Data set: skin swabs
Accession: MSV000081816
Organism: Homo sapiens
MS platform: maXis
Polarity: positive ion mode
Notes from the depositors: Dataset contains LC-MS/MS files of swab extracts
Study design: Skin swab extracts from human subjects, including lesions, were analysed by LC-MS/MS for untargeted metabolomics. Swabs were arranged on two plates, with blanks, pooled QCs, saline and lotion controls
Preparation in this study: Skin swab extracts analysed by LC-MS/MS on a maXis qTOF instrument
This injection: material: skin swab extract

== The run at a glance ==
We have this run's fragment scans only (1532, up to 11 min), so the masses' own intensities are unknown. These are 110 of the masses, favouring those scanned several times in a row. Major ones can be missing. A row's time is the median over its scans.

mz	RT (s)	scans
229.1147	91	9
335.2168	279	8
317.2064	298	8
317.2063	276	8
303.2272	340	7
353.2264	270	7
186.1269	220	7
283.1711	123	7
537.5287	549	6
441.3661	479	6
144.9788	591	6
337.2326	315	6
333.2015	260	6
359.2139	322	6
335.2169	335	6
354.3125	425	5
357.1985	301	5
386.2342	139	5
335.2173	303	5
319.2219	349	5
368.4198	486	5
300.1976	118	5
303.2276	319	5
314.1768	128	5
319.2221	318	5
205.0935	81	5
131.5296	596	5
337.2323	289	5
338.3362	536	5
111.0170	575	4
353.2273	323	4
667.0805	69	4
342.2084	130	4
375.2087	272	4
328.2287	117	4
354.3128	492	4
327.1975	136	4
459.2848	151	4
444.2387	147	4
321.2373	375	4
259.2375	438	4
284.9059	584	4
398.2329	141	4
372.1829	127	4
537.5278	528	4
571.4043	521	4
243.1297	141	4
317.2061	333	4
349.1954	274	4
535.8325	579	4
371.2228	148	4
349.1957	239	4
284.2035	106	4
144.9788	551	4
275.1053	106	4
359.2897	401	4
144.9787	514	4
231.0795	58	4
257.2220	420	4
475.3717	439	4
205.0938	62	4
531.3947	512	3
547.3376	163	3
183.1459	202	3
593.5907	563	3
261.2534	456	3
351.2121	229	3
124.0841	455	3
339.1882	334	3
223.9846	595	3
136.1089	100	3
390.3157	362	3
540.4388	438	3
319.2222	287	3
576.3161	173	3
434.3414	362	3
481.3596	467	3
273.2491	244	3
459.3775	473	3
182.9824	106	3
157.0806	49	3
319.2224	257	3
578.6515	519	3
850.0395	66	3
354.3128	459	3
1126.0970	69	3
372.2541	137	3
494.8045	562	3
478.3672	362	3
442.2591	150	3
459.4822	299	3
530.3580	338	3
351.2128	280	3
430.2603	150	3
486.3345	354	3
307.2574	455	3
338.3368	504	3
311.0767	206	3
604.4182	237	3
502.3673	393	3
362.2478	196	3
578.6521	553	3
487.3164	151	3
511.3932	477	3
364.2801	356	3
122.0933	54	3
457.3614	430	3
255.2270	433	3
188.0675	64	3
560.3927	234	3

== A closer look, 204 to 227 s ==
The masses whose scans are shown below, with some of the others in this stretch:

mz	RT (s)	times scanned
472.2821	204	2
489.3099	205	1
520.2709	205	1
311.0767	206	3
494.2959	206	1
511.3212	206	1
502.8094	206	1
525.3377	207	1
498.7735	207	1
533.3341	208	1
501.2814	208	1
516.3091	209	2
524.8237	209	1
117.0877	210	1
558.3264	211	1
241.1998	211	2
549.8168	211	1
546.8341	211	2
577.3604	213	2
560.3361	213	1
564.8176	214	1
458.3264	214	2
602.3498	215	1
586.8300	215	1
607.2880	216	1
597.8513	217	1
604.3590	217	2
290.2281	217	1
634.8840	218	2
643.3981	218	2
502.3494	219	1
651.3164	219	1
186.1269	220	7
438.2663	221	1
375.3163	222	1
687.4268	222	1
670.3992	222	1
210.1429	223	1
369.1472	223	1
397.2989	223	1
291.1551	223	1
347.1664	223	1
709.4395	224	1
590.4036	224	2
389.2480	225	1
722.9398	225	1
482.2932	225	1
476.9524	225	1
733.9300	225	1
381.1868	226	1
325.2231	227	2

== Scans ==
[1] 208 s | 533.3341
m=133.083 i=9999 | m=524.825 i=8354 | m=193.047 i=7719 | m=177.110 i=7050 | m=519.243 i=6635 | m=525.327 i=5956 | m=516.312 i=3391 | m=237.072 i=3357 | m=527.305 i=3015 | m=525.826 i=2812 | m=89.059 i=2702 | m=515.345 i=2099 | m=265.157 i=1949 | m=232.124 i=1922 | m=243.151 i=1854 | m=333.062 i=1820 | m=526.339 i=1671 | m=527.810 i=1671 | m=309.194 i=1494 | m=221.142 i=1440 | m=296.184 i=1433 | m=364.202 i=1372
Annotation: Low-mass fragments fit 89.059 C4H9O2+.

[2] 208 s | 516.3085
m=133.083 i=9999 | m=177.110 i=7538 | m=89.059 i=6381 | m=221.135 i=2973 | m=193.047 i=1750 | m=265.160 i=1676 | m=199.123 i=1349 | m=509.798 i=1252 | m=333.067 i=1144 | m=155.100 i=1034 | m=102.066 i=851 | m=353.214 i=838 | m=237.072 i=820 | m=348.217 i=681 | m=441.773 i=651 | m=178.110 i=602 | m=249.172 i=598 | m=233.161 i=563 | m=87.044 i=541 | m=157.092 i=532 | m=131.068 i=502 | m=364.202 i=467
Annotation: Low-mass fragments fit 89.059 C4H9O2+, 87.044 C4H7O2+.

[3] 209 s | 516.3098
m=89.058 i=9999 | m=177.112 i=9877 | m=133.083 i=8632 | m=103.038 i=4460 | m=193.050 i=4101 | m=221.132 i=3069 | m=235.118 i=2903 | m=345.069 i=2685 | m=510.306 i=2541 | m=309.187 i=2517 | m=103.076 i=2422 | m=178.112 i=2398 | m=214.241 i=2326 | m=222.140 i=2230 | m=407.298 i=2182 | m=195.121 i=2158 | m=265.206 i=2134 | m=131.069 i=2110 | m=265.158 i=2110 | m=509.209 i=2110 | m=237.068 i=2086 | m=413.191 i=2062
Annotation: Low-mass fragments fit 103.038 C4H7O3+, 89.058 C4H9O2+.

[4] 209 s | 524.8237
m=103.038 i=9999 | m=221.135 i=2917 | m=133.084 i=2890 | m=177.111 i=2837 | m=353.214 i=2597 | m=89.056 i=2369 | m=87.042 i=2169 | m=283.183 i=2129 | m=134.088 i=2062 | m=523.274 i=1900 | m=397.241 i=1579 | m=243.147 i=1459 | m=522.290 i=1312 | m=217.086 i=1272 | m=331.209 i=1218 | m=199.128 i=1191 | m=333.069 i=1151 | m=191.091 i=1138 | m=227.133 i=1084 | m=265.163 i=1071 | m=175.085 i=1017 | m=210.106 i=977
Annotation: Low-mass fragments fit 103.038 C4H7O3+, 87.042 C4H7O2+.

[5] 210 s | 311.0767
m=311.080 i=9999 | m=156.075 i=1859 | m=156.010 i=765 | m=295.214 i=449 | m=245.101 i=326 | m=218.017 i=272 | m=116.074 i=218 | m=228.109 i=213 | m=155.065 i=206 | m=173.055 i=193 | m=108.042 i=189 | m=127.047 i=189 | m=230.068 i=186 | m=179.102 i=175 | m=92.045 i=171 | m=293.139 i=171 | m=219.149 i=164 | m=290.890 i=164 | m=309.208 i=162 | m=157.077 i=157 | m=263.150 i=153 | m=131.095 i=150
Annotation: [M+H]+ of C12H14N4O4S, probably Sulfadimethoxine, COc1cc(NS(=O)(=O)c2ccc(N)cc2)nc(OC)n1. Confidence 0.83. Likely class: Benzene and substituted derivatives. This scan alone may not settle the call.
Ranked candidates for C12H14N4O4S [M+H]+:
Sulfadimethoxine, COc1cc(NS(=O)(=O)c2ccc(N)cc2)nc(OC)n1 (0.83)
sulphamoprine, COc1cc(OC)nc(NS(=O)(=O)c2ccc(N)cc2)n1 (0.03)
none of these (0.14)

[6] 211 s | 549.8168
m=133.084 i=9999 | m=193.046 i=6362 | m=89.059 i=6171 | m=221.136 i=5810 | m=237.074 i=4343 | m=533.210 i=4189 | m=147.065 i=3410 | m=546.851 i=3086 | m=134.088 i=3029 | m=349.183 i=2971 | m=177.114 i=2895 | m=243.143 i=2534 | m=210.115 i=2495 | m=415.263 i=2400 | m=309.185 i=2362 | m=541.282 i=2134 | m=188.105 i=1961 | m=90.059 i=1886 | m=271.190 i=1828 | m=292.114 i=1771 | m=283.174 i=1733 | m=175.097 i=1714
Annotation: Low-mass fragments fit 89.059 C4H9O2+.

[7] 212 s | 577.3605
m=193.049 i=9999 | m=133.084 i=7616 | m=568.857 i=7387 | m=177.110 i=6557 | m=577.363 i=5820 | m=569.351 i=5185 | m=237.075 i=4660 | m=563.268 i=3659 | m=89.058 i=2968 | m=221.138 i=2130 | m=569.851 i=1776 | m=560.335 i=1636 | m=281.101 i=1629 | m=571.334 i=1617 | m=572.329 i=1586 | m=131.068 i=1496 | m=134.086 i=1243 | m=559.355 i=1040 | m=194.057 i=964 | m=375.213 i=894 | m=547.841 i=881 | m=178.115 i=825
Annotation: Losses from the precursor: NH3 to 560.335. Low-mass fragments fit 89.058 C4H9O2+.

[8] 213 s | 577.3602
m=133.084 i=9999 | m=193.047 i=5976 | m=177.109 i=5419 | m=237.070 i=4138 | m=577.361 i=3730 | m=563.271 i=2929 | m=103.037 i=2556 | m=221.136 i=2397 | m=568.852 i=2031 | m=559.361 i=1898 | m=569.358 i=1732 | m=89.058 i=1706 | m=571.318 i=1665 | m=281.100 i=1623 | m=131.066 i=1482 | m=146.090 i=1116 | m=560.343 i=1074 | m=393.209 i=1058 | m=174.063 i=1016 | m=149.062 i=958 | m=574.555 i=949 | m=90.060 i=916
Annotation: Low-mass fragments fit 103.037 C4H7O3+, 89.058 C4H9O2+.

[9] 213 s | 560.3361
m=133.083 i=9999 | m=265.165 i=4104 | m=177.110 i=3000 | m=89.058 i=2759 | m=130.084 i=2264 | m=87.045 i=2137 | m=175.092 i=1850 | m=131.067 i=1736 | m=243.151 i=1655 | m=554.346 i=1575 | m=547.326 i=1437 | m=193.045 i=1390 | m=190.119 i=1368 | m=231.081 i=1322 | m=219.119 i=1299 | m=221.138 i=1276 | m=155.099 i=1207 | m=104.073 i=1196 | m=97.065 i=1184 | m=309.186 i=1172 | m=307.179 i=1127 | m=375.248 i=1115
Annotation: Low-mass fragments fit 89.058 C4H9O2+, 87.045 C4H7O2+.

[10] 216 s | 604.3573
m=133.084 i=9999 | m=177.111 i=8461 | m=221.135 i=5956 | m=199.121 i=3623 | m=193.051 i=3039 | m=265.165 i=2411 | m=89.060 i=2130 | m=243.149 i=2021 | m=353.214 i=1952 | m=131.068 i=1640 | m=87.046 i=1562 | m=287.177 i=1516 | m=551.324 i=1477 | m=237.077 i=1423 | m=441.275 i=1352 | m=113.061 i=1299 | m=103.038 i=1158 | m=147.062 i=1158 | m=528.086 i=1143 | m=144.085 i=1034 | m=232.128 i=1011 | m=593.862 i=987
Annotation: Low-mass fragments fit 113.061 C6H9O2+, 103.038 C4H7O3+, 89.060 C4H9O2+, 87.046 C4H7O2+.

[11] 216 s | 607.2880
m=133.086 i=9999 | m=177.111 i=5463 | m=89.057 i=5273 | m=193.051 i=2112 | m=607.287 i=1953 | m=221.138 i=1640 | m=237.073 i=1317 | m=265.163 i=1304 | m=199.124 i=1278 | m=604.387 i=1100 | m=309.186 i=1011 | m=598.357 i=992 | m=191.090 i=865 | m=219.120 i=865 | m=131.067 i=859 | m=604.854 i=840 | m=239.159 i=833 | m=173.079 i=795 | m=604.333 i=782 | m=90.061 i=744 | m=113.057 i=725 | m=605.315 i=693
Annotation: Likely formula C28H46O14 ([M+H]+, ion C28H47O14+). Confidence 0.82. Likely class: Benzene and substituted derivatives. This scan alone may not settle the call.

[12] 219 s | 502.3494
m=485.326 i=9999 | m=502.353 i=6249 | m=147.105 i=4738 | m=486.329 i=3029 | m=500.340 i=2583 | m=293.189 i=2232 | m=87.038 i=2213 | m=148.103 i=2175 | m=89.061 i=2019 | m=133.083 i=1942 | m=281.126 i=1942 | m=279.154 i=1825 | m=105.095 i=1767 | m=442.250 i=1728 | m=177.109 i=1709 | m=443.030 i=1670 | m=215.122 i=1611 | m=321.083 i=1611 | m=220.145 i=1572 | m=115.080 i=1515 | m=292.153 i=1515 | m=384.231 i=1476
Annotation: Losses from the precursor: NH3 to 485.326. Low-mass fragments fit 89.061 C4H9O2+.

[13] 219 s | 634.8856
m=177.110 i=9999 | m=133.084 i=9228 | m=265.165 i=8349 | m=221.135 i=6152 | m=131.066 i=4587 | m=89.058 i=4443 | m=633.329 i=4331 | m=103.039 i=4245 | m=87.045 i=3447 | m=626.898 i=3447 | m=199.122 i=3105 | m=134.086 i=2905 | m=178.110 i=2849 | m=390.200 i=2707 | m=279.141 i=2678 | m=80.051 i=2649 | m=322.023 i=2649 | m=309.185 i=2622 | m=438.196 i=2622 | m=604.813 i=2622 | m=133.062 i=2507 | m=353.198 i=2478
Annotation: Low-mass fragments fit 89.058 C4H9O2+, 87.045 C4H7O2+, 80.051 C5H6N+.

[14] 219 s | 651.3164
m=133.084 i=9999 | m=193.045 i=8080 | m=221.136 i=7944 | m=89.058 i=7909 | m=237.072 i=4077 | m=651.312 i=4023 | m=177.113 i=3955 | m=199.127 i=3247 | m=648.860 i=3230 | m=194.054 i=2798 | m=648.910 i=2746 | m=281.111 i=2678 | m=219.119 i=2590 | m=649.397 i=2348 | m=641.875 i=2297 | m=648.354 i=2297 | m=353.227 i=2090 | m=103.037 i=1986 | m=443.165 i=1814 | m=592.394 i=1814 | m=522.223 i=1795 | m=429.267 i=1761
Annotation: Tentative composition C30H51O15+. This ion alone may not settle the call.

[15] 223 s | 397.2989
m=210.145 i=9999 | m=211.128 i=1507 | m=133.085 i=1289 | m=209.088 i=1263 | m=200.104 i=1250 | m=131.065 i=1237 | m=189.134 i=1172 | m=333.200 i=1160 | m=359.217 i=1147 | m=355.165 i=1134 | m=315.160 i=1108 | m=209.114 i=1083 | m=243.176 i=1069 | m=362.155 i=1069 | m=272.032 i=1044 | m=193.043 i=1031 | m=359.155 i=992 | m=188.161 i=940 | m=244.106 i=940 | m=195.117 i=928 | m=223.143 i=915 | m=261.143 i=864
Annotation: Tentative composition C20H42N2NaO4+. This ion alone may not settle the call. Confidence 0.60.

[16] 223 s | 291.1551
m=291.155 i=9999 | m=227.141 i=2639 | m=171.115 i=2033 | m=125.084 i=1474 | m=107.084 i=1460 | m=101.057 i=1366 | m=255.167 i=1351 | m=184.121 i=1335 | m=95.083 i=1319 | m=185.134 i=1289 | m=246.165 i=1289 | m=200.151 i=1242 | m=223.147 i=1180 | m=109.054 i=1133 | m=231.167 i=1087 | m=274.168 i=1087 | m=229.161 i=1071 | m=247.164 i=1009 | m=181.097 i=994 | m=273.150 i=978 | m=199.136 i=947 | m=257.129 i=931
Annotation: Losses from the precursor: CO2 to 247.164, CH2O2 + H2O to 227.141. Tentative composition C17H23O4+. This scan alone may not settle the call.

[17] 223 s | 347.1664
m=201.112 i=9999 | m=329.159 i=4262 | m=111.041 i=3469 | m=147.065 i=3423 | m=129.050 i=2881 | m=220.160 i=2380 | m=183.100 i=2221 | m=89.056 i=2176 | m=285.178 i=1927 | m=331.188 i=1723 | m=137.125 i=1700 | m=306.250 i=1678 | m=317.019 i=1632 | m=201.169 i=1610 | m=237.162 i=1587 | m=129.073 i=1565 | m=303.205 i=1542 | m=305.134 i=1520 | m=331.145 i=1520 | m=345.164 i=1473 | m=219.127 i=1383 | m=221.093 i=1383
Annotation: No annotation.

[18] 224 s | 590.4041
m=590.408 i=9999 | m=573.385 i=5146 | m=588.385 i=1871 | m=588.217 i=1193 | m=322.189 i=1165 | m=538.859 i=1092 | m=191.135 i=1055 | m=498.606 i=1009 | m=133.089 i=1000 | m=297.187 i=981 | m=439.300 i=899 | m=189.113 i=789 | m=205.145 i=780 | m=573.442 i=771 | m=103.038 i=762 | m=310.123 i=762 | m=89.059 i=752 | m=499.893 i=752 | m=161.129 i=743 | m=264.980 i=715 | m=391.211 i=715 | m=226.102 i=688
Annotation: Low-mass fragments fit 103.038 C4H7O3+, 89.059 C4H9O2+.

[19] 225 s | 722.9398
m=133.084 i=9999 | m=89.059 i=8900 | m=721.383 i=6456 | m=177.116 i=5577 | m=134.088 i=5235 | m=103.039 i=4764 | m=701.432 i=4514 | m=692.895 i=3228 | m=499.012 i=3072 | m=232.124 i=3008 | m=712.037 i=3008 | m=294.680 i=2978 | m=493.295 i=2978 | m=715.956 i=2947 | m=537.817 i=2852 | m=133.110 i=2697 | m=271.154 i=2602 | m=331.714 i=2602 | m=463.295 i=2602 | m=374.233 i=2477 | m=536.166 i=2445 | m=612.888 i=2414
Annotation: Low-mass fragments fit 103.039 C4H7O3+, 89.059 C4H9O2+.

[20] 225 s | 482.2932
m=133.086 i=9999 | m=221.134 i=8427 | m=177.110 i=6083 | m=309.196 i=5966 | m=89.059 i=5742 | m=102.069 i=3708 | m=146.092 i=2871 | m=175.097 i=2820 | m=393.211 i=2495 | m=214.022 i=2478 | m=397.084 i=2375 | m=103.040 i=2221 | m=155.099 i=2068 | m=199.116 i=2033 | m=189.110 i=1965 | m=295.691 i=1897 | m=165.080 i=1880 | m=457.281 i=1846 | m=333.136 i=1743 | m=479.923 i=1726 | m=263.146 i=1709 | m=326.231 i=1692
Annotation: Low-mass fragments fit 89.059 C4H9O2+.

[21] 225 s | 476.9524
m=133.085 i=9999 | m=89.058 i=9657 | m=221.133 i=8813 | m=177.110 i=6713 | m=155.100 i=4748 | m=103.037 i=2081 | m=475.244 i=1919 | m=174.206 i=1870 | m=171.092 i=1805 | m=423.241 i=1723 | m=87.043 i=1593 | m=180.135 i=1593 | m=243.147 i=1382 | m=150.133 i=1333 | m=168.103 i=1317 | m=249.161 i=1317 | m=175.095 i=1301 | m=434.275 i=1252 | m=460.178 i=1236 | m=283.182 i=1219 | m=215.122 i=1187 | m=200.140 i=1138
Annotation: Low-mass fragments fit 103.037 C4H7O3+, 89.058 C4H9O2+, 87.043 C4H7O2+.

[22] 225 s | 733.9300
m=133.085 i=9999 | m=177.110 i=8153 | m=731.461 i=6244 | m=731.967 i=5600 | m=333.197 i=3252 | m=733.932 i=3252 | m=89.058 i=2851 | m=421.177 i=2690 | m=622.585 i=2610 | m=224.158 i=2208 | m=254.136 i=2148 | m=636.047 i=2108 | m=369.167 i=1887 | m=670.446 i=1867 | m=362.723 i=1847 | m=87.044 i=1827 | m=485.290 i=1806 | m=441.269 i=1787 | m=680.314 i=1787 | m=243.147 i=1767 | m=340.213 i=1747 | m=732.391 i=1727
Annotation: Low-mass fragments fit 89.058 C4H9O2+, 87.044 C4H7O2+.

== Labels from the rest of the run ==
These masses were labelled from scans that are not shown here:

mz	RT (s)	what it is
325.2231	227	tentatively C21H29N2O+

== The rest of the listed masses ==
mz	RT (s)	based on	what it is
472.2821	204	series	probably an ethoxylated polymer, one of a series 44.026 Da apart in neutral mass
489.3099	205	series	probably an ethoxylated polymer, one of a series 44.026 Da apart in neutral mass
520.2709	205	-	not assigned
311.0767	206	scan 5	likely Sulfadimethoxine, C12H14N4O4S [M+H]+, often an added standard
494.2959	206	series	probably an ethoxylated polymer, one of a series 44.026 Da apart in neutral mass
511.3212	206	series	probably an ethoxylated polymer, one of a series 44.026 Da apart in neutral mass
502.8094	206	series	probably an ethoxylated polymer, one of a series 44.026 Da apart in neutral mass
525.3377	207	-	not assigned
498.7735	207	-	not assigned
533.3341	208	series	probably an ethoxylated polymer, one of a series 44.026 Da apart in neutral mass
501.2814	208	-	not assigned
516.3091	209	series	probably an ethoxylated polymer, one of a series 44.026 Da apart in neutral mass
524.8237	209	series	probably an ethoxylated polymer, one of a series 44.026 Da apart in neutral mass
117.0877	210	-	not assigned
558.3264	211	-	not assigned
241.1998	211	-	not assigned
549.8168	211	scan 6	not assigned
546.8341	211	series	probably an ethoxylated polymer, one of a series 44.026 Da apart in neutral mass
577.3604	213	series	probably an ethoxylated polymer, one of a series 44.026 Da apart in neutral mass
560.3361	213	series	probably an ethoxylated polymer, one of a series 44.026 Da apart in neutral mass
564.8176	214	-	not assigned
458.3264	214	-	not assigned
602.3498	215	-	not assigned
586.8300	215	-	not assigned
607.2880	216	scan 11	probably C28H46O14 [M+H]+
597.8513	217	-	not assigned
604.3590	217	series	probably an ethoxylated polymer, one of a series 44.026 Da apart in neutral mass
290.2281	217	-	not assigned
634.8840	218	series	probably an ethoxylated polymer, one of a series 44.026 Da apart in neutral mass
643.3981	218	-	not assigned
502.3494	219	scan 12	not assigned
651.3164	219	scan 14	tentatively C30H51O15+
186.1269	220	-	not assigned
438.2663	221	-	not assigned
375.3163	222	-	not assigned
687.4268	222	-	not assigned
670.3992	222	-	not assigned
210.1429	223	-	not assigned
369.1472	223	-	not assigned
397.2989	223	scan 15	tentatively C20H42N2NaO4+
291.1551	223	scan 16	tentatively C17H23O4+
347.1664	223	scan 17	not assigned
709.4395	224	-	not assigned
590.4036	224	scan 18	not assigned
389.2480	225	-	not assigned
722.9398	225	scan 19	not assigned
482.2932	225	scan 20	not assigned
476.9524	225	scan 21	not assigned
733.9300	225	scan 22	not assigned
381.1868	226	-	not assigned